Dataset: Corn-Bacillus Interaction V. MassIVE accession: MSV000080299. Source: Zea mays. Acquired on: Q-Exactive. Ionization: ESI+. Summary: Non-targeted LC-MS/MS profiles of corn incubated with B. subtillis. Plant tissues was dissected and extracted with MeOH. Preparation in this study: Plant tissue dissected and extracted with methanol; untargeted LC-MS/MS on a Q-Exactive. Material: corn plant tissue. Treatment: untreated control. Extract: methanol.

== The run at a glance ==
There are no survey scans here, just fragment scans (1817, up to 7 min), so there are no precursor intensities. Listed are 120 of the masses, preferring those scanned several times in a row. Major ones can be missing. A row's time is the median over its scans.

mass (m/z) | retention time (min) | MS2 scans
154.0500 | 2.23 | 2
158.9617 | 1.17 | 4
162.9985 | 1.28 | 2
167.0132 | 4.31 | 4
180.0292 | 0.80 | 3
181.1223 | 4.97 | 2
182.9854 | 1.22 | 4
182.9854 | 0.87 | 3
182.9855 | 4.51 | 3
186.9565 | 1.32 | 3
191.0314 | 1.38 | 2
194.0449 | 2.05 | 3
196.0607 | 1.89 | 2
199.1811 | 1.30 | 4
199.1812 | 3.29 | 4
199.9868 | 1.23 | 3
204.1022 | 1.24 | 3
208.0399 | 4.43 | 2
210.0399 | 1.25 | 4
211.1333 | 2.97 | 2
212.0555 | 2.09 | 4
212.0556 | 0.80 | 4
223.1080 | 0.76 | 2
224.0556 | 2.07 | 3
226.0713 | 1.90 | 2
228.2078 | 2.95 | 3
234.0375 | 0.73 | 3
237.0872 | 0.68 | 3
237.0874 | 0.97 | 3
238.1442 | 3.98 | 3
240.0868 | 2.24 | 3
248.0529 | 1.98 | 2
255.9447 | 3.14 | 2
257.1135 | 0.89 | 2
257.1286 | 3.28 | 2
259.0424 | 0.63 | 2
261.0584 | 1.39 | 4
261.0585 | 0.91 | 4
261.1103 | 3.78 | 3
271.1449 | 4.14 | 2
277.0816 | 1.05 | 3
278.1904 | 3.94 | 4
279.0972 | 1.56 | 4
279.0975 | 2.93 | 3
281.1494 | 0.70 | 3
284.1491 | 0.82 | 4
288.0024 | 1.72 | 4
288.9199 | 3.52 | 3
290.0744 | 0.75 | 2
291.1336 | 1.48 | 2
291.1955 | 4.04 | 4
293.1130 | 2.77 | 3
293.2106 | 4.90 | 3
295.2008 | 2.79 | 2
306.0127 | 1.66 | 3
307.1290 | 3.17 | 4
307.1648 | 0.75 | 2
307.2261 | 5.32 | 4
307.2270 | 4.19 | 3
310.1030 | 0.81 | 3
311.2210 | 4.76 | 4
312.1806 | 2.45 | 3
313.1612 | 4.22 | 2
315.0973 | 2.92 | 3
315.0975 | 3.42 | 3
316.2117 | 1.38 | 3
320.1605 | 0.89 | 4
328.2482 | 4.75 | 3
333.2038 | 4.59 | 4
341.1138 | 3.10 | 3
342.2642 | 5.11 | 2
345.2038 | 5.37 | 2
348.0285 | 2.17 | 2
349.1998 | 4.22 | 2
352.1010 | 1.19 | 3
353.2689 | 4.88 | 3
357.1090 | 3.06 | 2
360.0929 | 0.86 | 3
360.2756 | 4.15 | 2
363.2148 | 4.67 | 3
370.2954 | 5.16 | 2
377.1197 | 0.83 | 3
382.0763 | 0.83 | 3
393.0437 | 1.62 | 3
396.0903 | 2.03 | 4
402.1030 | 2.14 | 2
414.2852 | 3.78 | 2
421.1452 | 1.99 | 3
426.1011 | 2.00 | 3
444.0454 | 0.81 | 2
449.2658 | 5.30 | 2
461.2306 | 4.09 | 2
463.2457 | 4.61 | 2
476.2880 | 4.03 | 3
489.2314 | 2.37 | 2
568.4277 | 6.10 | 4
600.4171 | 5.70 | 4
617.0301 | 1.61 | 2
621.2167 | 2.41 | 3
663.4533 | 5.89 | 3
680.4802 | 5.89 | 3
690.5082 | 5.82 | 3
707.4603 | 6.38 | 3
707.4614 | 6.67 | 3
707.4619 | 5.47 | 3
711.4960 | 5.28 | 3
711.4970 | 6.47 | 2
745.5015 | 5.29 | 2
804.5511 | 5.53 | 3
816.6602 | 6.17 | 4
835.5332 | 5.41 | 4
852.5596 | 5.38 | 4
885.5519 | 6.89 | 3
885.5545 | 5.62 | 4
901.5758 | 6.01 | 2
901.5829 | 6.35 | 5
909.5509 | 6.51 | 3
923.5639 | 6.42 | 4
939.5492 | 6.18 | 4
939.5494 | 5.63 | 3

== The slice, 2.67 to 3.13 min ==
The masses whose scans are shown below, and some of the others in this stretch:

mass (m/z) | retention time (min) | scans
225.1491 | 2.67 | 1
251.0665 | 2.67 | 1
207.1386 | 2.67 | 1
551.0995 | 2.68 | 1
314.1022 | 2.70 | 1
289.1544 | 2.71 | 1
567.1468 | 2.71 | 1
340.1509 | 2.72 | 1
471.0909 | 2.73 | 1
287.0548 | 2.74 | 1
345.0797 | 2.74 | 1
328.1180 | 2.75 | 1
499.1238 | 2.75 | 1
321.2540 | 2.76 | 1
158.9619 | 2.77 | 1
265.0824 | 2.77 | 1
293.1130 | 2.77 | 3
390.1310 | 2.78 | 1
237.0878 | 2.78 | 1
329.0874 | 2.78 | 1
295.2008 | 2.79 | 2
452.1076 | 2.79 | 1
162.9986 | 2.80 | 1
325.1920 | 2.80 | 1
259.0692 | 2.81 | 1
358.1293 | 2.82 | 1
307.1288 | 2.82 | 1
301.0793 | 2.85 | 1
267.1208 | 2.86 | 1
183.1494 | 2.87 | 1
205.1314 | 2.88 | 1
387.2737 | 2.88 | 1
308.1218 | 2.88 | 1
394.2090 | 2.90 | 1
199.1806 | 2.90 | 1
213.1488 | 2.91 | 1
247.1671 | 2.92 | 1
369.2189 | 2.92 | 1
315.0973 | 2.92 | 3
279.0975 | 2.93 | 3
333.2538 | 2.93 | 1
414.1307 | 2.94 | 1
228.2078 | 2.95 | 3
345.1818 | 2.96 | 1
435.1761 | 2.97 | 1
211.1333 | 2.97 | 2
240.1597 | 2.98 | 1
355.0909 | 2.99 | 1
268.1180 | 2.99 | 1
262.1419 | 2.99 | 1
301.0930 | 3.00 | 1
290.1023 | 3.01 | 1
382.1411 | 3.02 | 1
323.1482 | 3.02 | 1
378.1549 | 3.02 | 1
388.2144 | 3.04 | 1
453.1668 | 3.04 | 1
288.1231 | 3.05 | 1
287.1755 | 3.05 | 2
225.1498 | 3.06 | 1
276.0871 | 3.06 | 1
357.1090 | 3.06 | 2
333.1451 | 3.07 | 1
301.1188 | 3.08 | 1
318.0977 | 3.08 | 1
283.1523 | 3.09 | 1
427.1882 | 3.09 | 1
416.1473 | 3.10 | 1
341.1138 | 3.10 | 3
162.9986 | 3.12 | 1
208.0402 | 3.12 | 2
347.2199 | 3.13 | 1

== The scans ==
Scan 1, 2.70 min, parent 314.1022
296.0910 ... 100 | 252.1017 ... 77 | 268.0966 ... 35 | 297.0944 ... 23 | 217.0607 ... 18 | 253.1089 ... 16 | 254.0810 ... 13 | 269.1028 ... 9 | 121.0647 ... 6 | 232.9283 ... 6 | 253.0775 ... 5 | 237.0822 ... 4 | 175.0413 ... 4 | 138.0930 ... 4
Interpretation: Ion C17H16NO5+, likely [M+H]+ of C17H15NO5; structure open.

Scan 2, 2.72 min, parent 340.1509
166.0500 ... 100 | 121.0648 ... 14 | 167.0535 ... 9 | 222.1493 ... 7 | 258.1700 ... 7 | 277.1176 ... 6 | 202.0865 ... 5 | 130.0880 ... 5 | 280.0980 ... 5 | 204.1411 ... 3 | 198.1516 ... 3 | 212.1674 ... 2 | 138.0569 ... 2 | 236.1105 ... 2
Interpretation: Fragments: 166.0500 C8H8NO3+, 121.0648 C8H9O+. Tentative composition C15H22N3O6+.

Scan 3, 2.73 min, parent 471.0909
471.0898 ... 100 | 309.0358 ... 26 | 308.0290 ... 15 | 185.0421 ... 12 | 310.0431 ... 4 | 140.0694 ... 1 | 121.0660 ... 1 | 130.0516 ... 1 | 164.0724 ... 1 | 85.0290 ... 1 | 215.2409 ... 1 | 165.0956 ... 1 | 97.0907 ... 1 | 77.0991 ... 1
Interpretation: Likely Kaempferol-3-O-glucoside, O=c1c(OC2OC(CO)C(O)C(O)C2O)c(-c2ccc(O)cc2)oc2cc(O)cc(O)c12 or a close isomer (C21H20O11, [M+Na]+).

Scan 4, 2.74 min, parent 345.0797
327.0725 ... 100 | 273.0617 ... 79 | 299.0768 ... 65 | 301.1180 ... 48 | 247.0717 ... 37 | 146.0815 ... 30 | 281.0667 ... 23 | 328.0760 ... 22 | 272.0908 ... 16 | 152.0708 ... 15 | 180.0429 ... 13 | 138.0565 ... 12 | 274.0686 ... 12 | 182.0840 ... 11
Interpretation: Small ions: 152.0708 C8H10NO2+.

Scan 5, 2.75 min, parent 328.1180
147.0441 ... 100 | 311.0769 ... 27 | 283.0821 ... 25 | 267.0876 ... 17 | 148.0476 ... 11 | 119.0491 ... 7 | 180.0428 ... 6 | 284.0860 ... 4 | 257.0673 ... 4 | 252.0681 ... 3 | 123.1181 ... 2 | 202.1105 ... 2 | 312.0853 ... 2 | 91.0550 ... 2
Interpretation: Tentatively N-Coumaroyltyrosine, O=C(C=Cc1ccc(O)cc1)NC(Cc1ccc(O)cc1)C(=O)O or a related isomer (C18H17NO5, [M+H]+).
Structure candidates, most likely first: 0.20 N-Coumaroyltyrosine, O=C(C=Cc1ccc(O)cc1)NC(Cc1ccc(O)cc1)C(=O)O as [M+H]+ | 0.08 O=C(O)C=Cc1ccc(OC(=O)C=Cc2ccc(O)cc2)cc1 as [M+NH4]+ | 0.03 COC(=Cc1ccc(O)c(O)c1)NC(=O)C=Cc1ccc(O)cc1 as [M+H]+ | 0.69 something else

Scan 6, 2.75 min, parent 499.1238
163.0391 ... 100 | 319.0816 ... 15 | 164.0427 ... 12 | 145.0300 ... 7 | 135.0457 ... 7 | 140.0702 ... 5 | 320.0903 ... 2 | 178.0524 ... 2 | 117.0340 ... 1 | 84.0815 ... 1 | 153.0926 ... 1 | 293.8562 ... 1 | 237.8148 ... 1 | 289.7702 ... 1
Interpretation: C25H24O12, seen as [M+H-H2O]+. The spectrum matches Isochlorogenic acid A, O=C(C=Cc1ccc(O)c(O)c1)OC1CC(O)(C(=O)O)CC(OC(=O)C=Cc2ccc(O)c(O)c2)C1O (MSI level 2). Ambiguous: Cynarin (O=C(C=Cc1ccc(O)c(O)c1)OC1CC(OC(=O)C=Cc2ccc(O)c(O)c2)(C(=O)O)CC(O)C1O) fits too.

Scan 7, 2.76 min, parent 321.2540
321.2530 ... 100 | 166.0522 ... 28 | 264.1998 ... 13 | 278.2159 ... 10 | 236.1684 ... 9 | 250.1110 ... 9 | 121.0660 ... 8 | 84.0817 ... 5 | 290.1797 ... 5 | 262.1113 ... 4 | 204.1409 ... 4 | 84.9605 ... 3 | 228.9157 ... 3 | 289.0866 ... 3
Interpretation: Composition C19H33N2O2+; not identified further. A better scan would help confirm this.

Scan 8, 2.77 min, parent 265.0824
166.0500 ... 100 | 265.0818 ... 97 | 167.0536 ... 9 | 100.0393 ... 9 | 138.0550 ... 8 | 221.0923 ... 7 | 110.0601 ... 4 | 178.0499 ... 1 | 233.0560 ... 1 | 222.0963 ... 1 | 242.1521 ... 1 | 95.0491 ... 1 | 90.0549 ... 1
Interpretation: Fragments: 221.0923 C11H13N2O3+, 166.0500 C8H8NO3+, 138.0550 C7H8NO2+, 100.0393 C4H6NO2+. Ion C12H13N2O5+, likely [M+H]+ of C12H12N2O5; structure open.

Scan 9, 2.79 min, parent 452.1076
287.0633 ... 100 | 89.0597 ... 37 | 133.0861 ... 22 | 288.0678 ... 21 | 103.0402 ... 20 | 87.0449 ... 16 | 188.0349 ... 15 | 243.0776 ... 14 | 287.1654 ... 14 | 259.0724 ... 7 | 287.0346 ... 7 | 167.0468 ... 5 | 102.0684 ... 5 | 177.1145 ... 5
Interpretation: Small ions: 133.0861 C6H13O3+, 89.0597 C4H9O2+, 87.0449 C4H7O2+. Possible markers: 133.0861 (polyethylene glycol unit), 89.0597 (polyethylene glycol unit).

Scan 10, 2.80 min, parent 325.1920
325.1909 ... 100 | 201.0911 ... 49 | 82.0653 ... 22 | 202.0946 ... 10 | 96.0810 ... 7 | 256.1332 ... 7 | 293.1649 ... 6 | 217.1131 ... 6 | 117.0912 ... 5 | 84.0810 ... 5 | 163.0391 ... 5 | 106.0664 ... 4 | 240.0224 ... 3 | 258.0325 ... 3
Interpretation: Candidate ion formulas, none certain: C20H25N2O2+ 0.30. Precursor loses CH4O to 293.1649. Small ions: 117.0912 C6H13O2+, 96.0810 C6H10N+, 84.0810 C5H10N+, 82.0653 C5H8N+.

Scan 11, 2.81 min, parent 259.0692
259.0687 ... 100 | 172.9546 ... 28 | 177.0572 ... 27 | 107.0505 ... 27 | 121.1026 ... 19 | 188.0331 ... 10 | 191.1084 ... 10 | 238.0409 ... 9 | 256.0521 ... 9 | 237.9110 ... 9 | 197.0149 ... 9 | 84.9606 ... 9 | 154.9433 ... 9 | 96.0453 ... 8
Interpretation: Tentative composition C11H12N2NaO4+. Another ion of the same compound would help confirm this.

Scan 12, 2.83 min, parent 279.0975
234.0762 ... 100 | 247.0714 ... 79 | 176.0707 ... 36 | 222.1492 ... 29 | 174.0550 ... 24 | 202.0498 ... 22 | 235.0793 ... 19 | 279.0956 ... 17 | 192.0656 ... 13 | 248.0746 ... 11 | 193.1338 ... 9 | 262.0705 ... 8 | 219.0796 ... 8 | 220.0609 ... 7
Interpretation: Assigned product ions: 247.0714 C12H11N2O4+, 234.0762 C12H12NO4+, 176.0707 C10H10NO2+, 174.0550 C10H8NO2+. Composition C13H15N2O5+; not identified further.

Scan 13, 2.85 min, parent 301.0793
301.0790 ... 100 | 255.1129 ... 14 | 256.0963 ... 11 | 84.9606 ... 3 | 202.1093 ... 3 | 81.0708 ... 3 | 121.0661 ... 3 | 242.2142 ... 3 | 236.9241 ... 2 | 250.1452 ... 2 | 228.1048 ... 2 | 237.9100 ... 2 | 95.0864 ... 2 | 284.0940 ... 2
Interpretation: Composition C13H14N2NaO5+; not identified further. Another ion of the same compound would help confirm this.

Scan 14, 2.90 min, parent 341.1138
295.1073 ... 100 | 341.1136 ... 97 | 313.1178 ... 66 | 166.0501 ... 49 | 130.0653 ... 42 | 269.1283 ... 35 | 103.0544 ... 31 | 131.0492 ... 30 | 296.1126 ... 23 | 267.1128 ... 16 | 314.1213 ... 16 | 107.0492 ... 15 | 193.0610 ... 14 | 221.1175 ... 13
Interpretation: Assigned product ions: 313.1178 C17H17N2O4+, 295.1073 C17H15N2O3+, 269.1283 C16H17N2O2+, 166.0501 C8H8NO3+, 130.0653 C9H8N+, 103.0544 C8H7+. Tentative composition C18H17N2O5+.

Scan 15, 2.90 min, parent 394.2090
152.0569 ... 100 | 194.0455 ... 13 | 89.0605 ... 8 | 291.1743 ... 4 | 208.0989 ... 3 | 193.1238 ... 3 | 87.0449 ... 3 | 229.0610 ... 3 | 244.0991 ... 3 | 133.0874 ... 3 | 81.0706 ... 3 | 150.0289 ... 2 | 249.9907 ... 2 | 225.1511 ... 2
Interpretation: Ion C18H28N5O5+, likely [M+H]+ of C18H27N5O5; structure open.
Structure candidates for C18H27N5O5 [M+H]+, most likely first: 0.15 CCCCCCCC(=O)Nc1nc2c(ncn2C2CC(O)C(CO)O2)c(=O)[nH]1 (in silico) | 0.04 CCCCCCCC(=O)C1(n2cnc3c(=O)[nH]c(N)nc32)CC(O)C(CO)O1 | 0.04 Nc1nc2c(ncn2CCC(CO)(CO)COC(=O)C2CCCCC2)c(=O)[nH]1 | 0.77 something else

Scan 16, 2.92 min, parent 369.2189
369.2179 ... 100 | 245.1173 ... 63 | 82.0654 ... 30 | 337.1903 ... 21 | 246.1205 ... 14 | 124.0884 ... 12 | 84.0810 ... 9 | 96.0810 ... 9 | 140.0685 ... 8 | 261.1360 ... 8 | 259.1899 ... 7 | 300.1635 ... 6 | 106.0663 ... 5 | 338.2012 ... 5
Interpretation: Candidate ion formulas, none certain: C22H29N2O3+ 0.08. Small ions: 96.0810 C6H10N+, 84.0810 C5H10N+, 82.0654 C5H8N+.

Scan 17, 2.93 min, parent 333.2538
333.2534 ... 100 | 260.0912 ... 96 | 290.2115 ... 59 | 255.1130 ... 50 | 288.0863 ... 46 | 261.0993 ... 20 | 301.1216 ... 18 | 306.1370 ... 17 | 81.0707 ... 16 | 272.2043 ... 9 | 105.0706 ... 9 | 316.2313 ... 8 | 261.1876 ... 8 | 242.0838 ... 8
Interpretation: Small ions: 105.0706 C8H9+, 81.0707 C6H9+.

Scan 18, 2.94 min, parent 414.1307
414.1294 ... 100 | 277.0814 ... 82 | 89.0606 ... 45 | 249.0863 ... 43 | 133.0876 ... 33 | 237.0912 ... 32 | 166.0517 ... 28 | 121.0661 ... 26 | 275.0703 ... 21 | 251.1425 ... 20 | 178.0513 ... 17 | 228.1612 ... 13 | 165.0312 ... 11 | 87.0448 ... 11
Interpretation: Small ions: 89.0606 C4H9O2+, 87.0448 C4H7O2+. Possible markers: 89.0606 (polyethylene glycol unit).

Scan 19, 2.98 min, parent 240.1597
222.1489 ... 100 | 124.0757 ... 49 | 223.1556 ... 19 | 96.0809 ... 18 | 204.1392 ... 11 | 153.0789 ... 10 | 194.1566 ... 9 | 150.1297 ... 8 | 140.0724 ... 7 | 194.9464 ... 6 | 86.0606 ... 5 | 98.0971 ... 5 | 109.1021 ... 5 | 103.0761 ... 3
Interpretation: Ion C13H22NO3+, likely [M+H]+ of C13H21NO3; structure open.

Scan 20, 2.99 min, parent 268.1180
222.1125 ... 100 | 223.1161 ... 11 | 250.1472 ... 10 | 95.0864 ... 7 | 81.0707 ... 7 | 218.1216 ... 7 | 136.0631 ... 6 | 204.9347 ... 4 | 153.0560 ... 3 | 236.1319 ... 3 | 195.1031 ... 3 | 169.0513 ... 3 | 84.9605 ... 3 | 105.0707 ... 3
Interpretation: Candidate ion formulas, none certain: C13H18NO5+ 0.92. The first would be C13H17NO5 as [M+H]+. Precursor loses CH2O2 to 222.1125. Small ions: 95.0864 C7H11+, 81.0707 C6H9+.

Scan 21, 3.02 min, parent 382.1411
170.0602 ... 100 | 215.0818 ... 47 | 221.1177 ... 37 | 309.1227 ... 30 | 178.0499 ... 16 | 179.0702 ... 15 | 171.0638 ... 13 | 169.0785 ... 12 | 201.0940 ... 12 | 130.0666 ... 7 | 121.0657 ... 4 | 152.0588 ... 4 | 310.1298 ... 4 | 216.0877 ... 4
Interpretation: Assigned ions: 309.1227 C18H17N2O3+, 215.0818 C12H11N2O2+, 178.0499 C9H8NO3+, 170.0602 C11H8NO+. Ion C20H20N3O5+, likely [M+H]+ of C20H19N3O5; structure open.

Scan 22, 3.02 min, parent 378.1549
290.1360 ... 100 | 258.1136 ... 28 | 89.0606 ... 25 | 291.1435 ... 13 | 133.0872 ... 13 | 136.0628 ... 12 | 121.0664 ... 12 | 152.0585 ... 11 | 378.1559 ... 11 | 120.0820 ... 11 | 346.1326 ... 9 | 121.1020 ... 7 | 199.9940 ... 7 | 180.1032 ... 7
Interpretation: Tentative composition C19H24NO7+. Another ion of the same compound would help confirm this.

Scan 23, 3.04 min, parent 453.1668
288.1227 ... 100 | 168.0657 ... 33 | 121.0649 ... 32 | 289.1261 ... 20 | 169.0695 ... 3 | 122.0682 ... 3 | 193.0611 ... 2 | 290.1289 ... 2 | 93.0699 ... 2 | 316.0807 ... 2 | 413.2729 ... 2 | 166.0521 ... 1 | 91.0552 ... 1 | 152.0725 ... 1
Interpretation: Tentative composition C19H30N2NaO7S+. Another ion of the same compound would help confirm this.

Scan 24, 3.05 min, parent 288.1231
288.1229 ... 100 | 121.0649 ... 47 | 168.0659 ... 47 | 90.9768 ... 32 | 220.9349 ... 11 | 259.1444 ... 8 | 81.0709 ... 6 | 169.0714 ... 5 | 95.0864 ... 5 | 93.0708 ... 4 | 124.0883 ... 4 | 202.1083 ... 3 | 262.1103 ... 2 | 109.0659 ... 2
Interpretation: Ion C16H18NO4+, likely [M+H]+ of C16H17NO4; structure open.
Structure candidates for C16H17NO4 [M+H]+, most likely first: 0.26 Fusamine, CC(=NCCc1ccc(O)cc1)c1c(O)cc(C)oc1=O | 0.74 something else

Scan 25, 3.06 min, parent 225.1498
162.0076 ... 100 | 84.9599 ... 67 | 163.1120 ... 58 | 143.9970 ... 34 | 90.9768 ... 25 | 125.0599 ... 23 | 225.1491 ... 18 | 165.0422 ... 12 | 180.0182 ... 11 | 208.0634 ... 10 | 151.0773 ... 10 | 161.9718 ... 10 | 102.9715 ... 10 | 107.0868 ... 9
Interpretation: Tentative composition C13H21O3+. A better scan would help confirm this. Some main peaks are unassigned, so the spectrum may be mixed.

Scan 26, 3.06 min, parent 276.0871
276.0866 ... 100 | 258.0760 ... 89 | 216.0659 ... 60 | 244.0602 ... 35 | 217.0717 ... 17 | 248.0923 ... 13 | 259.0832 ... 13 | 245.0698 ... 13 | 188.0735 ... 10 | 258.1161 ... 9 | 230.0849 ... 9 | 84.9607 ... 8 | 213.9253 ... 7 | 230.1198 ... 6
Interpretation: Peaks explained: 258.0760 C14H12NO4+, 244.0602 C13H10NO4+, 216.0659 C12H10NO3+. Composition C14H14NO5+; not identified further.

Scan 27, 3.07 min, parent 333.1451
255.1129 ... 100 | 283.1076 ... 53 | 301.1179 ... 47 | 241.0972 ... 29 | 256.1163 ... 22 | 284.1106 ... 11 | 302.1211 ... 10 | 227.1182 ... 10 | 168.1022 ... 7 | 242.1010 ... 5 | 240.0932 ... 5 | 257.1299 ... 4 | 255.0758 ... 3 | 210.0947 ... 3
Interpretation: Ion C17H21N2O5+, likely [M+H]+ of C17H20N2O5; structure open.

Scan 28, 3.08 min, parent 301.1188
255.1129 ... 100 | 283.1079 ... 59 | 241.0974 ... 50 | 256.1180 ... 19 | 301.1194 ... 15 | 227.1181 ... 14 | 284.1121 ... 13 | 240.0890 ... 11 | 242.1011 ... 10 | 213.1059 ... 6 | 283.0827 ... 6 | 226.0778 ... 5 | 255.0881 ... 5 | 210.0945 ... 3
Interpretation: Peaks explained: 283.1079 C16H15N2O3+, 255.1129 C15H15N2O2+, 241.0974 C14H13N2O2+, 227.1181 C14H15N2O+. Composition C16H17N2O4+; not identified further.

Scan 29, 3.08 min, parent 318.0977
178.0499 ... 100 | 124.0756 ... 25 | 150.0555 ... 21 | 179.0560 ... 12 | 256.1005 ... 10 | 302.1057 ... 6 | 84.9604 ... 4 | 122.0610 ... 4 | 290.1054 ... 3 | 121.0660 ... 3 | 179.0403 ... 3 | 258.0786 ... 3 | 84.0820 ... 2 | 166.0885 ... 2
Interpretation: Tentative composition C16H16NO6+.

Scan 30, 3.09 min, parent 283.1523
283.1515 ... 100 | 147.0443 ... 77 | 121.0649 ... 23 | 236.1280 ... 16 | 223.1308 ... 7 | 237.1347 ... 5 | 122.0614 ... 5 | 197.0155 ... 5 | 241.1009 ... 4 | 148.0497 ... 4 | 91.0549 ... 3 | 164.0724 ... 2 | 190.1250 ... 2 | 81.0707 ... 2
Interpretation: Ion C13H24NaO5+, likely [M+Na]+ of C13H24O5; structure open.

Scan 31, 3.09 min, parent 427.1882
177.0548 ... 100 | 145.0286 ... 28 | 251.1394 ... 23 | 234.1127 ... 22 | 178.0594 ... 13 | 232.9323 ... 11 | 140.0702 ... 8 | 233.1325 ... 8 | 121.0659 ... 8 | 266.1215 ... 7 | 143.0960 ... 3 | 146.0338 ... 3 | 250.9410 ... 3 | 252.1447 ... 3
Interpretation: Assigned product ions: 251.1394 C13H19N2O3+, 234.1127 C13H16NO3+, 177.0548 C10H9O3+, 145.0286 C9H5O2+. Tentatively COc1cc(C=CC(=O)NCCCNC(=O)C=Cc2ccc(O)c(OC)c2)ccc1O (C23H26N2O6, [M+H]+). Class: Cinnamic acids and derivatives.
Structure candidates for C23H26N2O6 [M+H]+, most likely first: 0.55 COc1cc(C=CC(=O)NCCCNC(=O)C=Cc2ccc(O)c(OC)c2)ccc1O | 0.45 something else

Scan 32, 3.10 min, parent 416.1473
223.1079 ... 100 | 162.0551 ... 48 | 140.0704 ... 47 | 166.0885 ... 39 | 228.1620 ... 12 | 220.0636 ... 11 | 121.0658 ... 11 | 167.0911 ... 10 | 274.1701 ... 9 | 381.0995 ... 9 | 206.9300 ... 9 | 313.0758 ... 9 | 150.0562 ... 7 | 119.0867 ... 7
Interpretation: Composition C23H23NNaO5+; not identified further. Another ion of the same compound would help confirm this.

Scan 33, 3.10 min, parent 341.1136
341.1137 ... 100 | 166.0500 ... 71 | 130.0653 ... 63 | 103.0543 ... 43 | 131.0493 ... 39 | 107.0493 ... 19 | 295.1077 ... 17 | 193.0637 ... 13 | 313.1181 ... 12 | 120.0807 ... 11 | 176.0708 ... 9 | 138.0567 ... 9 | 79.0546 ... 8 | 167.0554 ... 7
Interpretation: Tentative composition C18H17N2O5+.

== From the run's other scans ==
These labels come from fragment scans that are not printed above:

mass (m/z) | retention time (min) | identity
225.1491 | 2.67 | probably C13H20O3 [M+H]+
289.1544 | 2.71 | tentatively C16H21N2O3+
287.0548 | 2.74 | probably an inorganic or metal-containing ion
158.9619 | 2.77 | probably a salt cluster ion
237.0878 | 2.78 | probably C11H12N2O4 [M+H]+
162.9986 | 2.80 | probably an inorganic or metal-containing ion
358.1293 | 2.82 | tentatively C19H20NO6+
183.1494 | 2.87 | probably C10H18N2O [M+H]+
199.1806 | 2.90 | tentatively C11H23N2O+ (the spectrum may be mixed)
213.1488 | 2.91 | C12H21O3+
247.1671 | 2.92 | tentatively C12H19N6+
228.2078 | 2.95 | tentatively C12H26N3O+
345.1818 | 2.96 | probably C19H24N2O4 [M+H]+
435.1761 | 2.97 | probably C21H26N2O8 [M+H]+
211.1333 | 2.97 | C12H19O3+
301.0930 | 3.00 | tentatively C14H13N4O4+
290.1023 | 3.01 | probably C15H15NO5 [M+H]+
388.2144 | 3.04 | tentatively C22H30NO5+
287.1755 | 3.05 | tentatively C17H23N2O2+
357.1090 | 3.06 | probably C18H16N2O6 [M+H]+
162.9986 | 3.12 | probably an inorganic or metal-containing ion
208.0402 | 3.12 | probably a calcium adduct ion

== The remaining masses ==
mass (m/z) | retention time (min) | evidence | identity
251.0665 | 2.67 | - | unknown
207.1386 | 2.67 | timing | probably [M+H-H2O]+ of the molecule that gives 225.1491 (C13H20O3)
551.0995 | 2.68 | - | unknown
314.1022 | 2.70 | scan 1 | probably C17H15NO5 [M+H]+
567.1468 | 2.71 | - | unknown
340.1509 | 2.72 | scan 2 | tentatively C15H22N3O6+
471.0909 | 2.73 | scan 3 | likely Kaempferol-3-O-glucoside or an isomer, C21H20O11 [M+Na]+
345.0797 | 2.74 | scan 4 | unknown
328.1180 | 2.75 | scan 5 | tentatively N-Coumaroyltyrosine or an isomer, C18H17NO5 [M+H]+
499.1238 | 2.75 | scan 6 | putatively Isochlorogenic acid A or an isomer, C25H24O12 [M+H-H2O]+
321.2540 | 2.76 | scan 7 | probably C19H33N2O2+
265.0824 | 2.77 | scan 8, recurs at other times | probably C12H12N2O5 [M+H]+ (perhaps background, or a peak's tail)
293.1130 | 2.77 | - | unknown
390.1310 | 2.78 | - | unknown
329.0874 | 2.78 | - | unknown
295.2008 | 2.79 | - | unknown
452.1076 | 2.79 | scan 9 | unknown
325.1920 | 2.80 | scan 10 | unknown
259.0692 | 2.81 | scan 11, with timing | probably [M+Na]+ of the molecule that gives 237.0878 (C11H12N2O4)
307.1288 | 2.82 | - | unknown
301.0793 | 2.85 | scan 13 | probably C13H14N2NaO5+
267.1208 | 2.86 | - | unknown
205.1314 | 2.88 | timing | probably [M+Na]+ of the molecule that gives 183.1494 (C10H18N2O)
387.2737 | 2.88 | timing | probably [2M+Na]+ of the molecule that gives 183.1494 (C10H18N2O)
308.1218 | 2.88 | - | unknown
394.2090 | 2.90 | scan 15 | probably C18H27N5O5 [M+H]+
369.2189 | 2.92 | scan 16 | unknown
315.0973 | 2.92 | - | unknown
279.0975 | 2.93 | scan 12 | C13H15N2O5+
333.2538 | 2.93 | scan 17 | unknown
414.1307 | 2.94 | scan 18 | unknown
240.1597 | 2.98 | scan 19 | probably C13H21NO3 [M+H]+
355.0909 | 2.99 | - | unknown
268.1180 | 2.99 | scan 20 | unknown
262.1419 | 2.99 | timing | probably [M+Na]+ of the molecule that gives 240.1597 (C13H21NO3)
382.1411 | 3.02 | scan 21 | probably C20H19N3O5 [M+H]+
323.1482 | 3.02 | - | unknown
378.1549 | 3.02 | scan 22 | tentatively C19H24NO7+
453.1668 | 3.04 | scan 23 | tentatively C19H30N2NaO7S+
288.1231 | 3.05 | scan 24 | probably C16H17NO4 [M+H]+
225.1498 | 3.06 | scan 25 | tentatively C13H21O3+ (the spectrum may be mixed)
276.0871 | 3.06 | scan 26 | C14H14NO5+
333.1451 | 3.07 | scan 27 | probably C17H20N2O5 [M+H]+
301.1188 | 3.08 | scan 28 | C16H17N2O4+
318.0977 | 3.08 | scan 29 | tentatively C16H16NO6+
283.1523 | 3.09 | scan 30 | probably C13H24O5 [M+Na]+
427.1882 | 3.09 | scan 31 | tentatively COc1cc(C=CC(=O)NCCCNC(=O)C=Cc2ccc(O)c(OC)c2)ccc1O, C23H26N2O6 [M+H]+
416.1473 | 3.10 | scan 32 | probably C23H23NNaO5+
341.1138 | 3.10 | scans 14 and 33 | tentatively C18H17N2O5+
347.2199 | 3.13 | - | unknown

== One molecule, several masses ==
- At 2.67 min, 2 masses probably come from one molecule, C13H20O3: 225.1491 [M+H]+ and 207.1386 [M+H-H2O]+.
- At 2.78 min, 2 masses probably come from one molecule, C11H12N2O4: 237.0878 [M+H]+ and 259.0692 [M+Na]+.
- At 2.87 min, 3 masses probably come from one molecule, C10H18N2O: 183.1494 [M+H]+, 205.1314 [M+Na]+ and 387.2737 [2M+Na]+.
- At 2.98 min, 2 masses probably come from one molecule, C13H21NO3: 240.1597 [M+H]+ and 262.1419 [M+Na]+.